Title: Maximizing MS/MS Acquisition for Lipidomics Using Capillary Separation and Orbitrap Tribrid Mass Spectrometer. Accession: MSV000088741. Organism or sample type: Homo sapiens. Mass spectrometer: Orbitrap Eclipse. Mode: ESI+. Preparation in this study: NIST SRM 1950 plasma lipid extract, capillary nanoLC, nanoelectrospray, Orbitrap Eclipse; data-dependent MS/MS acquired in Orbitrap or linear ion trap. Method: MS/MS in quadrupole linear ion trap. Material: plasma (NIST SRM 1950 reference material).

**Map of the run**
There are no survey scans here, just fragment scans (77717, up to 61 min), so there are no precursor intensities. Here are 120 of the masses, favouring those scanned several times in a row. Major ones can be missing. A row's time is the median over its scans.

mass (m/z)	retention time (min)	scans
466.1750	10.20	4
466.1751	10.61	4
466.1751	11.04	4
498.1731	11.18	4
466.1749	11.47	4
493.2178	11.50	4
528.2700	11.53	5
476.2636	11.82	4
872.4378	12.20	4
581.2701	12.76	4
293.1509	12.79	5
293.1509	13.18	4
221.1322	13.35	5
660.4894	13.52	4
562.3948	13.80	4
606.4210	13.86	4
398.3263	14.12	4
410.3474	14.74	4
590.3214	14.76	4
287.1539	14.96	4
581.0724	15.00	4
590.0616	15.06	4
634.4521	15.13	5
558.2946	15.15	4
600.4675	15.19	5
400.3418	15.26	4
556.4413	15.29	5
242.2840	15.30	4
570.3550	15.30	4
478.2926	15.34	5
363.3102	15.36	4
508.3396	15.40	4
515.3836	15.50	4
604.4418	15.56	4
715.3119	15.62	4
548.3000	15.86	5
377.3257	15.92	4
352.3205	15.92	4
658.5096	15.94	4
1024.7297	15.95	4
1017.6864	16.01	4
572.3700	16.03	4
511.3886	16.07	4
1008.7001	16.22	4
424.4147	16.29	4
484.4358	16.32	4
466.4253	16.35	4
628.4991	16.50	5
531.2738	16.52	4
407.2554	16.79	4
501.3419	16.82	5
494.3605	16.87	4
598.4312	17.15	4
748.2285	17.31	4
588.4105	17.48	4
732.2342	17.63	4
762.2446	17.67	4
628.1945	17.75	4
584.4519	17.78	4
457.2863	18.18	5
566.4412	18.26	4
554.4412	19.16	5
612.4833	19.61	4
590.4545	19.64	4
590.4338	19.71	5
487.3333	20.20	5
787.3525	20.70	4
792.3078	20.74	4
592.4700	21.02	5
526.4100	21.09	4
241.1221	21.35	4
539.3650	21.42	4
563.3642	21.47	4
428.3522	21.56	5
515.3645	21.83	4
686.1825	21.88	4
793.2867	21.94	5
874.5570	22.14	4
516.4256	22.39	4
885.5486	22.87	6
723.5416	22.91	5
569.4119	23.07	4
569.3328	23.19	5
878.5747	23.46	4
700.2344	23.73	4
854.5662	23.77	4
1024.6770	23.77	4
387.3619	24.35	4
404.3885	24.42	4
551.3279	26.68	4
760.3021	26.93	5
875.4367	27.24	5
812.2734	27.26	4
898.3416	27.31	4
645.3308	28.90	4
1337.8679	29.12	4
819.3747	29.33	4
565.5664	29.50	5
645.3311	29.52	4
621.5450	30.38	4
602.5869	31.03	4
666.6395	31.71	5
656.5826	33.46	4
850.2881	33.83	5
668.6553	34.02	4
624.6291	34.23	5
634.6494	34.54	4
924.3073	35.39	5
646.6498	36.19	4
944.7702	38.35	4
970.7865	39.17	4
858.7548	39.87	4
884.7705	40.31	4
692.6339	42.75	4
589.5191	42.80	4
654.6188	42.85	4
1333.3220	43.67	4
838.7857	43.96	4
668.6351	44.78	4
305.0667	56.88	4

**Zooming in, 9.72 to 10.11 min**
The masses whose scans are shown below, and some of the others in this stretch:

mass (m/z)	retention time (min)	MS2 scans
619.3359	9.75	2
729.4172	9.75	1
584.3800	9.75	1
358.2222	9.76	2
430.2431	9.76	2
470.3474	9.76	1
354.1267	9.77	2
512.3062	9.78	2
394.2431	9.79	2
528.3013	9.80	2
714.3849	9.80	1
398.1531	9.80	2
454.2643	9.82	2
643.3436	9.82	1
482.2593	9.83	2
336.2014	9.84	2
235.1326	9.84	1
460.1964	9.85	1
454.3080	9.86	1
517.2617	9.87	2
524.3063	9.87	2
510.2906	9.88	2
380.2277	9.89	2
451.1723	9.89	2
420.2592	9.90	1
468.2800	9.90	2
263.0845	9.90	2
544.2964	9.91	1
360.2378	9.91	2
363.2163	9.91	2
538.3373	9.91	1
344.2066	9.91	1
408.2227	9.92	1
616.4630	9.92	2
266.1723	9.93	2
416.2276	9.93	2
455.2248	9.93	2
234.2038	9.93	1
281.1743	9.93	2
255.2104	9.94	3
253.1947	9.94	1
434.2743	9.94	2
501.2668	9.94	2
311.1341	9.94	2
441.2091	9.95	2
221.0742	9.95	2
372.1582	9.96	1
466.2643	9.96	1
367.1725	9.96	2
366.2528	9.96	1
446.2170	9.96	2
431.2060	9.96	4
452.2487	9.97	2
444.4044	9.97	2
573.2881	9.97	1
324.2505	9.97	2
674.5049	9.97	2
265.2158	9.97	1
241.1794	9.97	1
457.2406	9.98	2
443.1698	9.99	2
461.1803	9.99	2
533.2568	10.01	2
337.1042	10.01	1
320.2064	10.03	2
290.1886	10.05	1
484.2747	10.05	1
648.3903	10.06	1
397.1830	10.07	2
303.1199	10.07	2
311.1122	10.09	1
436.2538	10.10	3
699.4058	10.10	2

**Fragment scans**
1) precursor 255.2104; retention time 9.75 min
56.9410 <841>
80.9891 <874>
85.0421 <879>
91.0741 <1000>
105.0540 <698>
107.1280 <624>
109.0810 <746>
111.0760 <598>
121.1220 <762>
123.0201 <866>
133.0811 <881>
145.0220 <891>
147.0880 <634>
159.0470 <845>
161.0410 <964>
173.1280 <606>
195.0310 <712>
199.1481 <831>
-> Losses from the precursor: C4H8 to 199.1481.

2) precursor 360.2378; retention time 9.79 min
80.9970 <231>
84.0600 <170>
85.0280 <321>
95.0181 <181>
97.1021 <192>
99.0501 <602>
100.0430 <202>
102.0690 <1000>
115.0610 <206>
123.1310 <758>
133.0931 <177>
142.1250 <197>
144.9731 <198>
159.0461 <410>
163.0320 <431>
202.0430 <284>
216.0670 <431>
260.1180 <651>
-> Unassigned.

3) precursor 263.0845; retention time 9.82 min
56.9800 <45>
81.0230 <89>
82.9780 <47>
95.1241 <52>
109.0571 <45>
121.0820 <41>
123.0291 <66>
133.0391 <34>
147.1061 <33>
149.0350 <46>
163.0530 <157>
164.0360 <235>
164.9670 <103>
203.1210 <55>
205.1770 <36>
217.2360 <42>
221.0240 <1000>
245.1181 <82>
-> Ion formula probably C13H15N2O2S+. This scan alone may not settle the call. Some main peaks are unassigned, so the spectrum may be mixed.

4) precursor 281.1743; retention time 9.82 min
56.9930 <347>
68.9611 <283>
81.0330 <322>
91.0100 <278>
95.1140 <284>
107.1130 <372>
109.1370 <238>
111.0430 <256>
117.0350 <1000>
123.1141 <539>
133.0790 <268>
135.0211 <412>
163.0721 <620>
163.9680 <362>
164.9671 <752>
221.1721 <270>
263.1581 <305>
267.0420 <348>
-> Ion formula probably C16H25O4+. The call may need more than this one scan.

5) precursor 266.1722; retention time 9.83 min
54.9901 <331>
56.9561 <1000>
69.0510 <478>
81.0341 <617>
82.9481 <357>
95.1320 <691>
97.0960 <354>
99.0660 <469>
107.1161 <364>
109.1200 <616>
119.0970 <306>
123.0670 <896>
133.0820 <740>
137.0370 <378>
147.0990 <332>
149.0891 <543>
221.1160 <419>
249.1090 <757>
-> Unknown.

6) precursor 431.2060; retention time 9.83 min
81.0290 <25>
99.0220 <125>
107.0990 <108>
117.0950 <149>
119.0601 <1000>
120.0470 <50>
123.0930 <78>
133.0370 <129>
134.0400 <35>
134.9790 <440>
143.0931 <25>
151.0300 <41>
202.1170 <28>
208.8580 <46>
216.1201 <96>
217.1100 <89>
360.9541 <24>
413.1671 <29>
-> Ion formula C24H31O7+; adduct and structure open. This scan alone may not settle the call. Some main peaks are unassigned, so the spectrum may be mixed.

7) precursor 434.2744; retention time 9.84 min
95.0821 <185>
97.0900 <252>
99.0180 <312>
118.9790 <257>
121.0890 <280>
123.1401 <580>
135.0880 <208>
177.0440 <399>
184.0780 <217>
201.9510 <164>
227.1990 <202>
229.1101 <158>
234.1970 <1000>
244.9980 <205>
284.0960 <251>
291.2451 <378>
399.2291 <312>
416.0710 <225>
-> Unknown.

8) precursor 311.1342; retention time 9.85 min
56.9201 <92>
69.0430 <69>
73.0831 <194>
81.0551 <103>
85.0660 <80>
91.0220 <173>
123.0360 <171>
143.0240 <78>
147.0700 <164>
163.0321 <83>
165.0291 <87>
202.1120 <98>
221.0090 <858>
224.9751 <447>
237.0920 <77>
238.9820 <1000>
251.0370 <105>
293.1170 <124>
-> Likely siloxane background ion. This scan alone may not settle the call. (p = 0.93)

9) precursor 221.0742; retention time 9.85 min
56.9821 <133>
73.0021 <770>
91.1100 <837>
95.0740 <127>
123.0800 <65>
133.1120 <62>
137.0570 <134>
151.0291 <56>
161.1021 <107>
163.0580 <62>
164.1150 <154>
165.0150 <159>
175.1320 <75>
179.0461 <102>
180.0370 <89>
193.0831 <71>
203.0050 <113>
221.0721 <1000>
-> Likely metal adduct ion. This scan alone may not settle the call. (p = 0.95)

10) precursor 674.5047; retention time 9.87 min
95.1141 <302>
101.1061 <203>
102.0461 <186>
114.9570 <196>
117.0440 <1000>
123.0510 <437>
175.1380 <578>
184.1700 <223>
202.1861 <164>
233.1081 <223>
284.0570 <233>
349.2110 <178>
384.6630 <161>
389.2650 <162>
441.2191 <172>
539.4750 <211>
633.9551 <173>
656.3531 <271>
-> No confident match or formula.

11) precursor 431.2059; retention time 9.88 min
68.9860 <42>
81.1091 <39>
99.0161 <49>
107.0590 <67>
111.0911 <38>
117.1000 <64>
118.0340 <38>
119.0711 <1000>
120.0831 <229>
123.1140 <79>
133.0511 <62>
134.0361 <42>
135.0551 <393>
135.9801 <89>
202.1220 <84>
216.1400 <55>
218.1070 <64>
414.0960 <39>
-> Ion formula probably C24H31O7+. This scan alone may not settle the call.

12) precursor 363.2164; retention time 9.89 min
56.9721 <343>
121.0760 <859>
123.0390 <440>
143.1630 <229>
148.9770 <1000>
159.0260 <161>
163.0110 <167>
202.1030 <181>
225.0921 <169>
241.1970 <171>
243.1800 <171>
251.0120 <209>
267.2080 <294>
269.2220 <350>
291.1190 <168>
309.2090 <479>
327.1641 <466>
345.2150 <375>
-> Ion formula probably C21H31O5+. This scan alone may not settle the call. Some main peaks are unassigned, so the spectrum may be mixed.

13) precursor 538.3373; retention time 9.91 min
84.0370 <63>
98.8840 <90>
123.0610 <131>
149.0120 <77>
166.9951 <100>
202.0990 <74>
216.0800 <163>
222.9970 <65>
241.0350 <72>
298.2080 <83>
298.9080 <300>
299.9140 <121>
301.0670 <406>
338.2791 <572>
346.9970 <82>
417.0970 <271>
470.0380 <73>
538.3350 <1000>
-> No annotation.

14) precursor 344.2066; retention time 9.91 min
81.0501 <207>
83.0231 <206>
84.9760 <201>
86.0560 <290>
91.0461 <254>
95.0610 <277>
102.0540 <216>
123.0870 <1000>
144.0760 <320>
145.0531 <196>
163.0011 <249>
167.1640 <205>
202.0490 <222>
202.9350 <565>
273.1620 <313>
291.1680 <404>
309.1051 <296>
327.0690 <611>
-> Not annotated.

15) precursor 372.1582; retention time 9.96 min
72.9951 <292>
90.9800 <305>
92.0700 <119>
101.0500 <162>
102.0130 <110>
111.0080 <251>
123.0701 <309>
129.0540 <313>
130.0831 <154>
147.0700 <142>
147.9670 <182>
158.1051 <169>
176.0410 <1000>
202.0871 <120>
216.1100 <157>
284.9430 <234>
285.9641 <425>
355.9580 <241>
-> Ion formula C19H23ClN5O+; adduct and structure open. This scan alone may not settle the call. Some main peaks are unassigned, so the spectrum may be mixed.

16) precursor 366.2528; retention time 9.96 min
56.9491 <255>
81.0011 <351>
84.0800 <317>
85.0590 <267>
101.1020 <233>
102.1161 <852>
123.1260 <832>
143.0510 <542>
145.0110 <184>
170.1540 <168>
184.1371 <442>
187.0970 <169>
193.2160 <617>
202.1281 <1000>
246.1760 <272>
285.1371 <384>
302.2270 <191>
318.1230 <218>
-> Unassigned.

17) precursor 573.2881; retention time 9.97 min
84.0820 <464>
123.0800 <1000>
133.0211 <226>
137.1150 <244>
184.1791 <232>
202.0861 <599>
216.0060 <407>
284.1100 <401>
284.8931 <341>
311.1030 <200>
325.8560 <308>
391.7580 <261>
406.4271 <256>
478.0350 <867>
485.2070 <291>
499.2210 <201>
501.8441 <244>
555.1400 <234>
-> Unassigned.

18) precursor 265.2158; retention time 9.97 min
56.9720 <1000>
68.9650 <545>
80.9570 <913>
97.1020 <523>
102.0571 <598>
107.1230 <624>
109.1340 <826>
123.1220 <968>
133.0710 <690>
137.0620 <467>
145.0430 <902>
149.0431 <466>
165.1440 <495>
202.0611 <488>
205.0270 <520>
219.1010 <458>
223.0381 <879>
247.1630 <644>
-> Unknown.

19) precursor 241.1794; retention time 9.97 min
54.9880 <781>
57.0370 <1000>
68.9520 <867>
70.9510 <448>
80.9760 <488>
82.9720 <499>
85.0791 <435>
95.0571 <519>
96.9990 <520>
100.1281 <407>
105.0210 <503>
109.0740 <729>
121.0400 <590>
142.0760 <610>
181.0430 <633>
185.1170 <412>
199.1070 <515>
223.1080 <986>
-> Losses from the precursor: C4H8 to 185.1170.

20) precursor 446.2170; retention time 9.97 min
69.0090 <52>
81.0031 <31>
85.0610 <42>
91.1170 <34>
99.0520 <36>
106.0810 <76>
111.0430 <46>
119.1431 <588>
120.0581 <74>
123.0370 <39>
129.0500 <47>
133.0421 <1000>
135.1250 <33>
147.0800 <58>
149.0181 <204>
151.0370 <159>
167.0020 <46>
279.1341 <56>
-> Ion formula probably C24H32NO7+. This scan alone may not settle the call. Some main peaks are unassigned, so the spectrum may be mixed.

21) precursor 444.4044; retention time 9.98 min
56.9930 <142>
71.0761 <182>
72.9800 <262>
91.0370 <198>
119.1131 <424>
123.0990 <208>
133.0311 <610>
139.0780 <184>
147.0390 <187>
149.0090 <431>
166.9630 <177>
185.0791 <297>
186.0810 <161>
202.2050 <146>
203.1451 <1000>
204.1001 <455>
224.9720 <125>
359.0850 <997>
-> Ion formula probably C26H54NO4+. This scan alone may not settle the call. Some main peaks are unassigned, so the spectrum may be mixed.

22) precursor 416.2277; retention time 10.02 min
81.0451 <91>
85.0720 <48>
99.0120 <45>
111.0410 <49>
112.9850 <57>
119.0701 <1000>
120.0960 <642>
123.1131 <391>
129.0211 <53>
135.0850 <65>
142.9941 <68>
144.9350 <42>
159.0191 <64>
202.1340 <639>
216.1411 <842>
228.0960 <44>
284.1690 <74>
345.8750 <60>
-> Unassigned.

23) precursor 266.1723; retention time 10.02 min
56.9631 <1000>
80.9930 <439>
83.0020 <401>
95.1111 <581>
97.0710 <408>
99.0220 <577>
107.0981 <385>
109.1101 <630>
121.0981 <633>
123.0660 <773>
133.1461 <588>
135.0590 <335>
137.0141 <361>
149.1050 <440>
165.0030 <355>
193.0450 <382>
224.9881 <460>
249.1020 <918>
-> Unknown.

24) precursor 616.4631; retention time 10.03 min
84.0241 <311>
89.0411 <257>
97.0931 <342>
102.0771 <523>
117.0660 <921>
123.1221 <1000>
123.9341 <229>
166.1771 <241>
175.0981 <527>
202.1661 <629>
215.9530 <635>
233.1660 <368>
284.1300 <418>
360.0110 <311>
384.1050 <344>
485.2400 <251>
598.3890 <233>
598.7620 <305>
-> Unassigned.

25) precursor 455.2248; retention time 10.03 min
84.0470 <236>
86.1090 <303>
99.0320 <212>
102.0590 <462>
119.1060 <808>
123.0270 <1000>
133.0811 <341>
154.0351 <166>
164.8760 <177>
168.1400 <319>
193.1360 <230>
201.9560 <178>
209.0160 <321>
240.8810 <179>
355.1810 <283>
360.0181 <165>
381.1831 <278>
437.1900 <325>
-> No confident match or formula.

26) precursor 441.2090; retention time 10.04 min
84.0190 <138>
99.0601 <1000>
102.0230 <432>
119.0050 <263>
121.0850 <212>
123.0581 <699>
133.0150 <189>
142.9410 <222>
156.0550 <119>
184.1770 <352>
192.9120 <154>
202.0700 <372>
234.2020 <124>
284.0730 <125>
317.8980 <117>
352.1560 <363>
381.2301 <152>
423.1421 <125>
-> Not annotated.

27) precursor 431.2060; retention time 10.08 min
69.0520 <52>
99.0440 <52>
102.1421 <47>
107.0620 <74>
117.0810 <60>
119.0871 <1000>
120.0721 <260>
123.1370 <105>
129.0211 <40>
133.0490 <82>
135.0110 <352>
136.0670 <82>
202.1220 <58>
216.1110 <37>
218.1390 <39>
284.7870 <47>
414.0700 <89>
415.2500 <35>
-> Ion formula C24H31O7+; adduct and structure open. This scan alone may not settle the call. Some main peaks are unassigned, so the spectrum may be mixed.

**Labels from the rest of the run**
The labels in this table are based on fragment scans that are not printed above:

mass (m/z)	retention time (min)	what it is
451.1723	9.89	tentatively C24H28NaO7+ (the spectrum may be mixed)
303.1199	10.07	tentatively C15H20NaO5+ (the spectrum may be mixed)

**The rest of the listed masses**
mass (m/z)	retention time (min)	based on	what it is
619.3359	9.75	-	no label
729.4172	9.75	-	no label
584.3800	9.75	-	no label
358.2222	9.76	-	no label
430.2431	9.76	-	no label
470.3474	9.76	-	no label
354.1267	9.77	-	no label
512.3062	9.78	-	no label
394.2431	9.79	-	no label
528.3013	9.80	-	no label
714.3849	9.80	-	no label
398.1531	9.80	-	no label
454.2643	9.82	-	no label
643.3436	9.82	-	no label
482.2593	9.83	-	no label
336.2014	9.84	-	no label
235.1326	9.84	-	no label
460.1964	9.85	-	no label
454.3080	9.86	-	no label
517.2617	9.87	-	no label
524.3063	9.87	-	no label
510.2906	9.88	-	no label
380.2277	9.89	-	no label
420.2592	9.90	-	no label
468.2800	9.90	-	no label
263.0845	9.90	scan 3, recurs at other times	tentatively C13H15N2O2S+ (the spectrum may be mixed) (perhaps background, or a peak's tail)
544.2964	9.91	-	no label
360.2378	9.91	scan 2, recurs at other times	no label (perhaps background, or a peak's tail)
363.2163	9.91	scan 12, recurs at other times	tentatively C21H31O5+ (the spectrum may be mixed) (perhaps background, or a peak's tail)
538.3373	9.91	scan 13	no label
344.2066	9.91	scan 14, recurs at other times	no label (perhaps background, or a peak's tail)
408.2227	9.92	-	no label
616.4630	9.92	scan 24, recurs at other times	no label (perhaps background, or a peak's tail)
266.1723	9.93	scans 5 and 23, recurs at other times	no label (perhaps background, or a peak's tail)
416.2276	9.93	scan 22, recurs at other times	no label (perhaps background, or a peak's tail)
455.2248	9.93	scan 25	no label
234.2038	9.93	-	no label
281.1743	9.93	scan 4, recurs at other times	tentatively C16H25O4+ (perhaps background, or a peak's tail)
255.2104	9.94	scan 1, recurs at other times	no label (perhaps background, or a peak's tail)
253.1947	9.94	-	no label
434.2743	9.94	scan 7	no label
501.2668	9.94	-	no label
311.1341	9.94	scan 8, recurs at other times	probably a siloxane background ion (perhaps background, or a peak's tail)
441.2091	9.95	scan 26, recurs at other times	no label (perhaps background, or a peak's tail)
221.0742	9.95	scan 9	probably a metal adduct ion
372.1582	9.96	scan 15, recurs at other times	probably C19H23ClN5O+ (the spectrum may be mixed) (perhaps background, or a peak's tail)
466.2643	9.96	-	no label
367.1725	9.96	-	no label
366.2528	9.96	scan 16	no label
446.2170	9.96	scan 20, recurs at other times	tentatively C24H32NO7+ (the spectrum may be mixed) (perhaps background, or a peak's tail)
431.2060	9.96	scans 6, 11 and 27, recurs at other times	probably C24H31O7+ (the spectrum may be mixed) (perhaps background, or a peak's tail)
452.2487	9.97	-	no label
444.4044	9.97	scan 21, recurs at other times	tentatively C26H54NO4+ (the spectrum may be mixed) (perhaps background, or a peak's tail)
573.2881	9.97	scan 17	no label
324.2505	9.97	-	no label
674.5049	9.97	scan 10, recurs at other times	no label (perhaps background, or a peak's tail)
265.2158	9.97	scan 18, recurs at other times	no label (perhaps background, or a peak's tail)
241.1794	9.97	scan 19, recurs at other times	no label (perhaps background, or a peak's tail)
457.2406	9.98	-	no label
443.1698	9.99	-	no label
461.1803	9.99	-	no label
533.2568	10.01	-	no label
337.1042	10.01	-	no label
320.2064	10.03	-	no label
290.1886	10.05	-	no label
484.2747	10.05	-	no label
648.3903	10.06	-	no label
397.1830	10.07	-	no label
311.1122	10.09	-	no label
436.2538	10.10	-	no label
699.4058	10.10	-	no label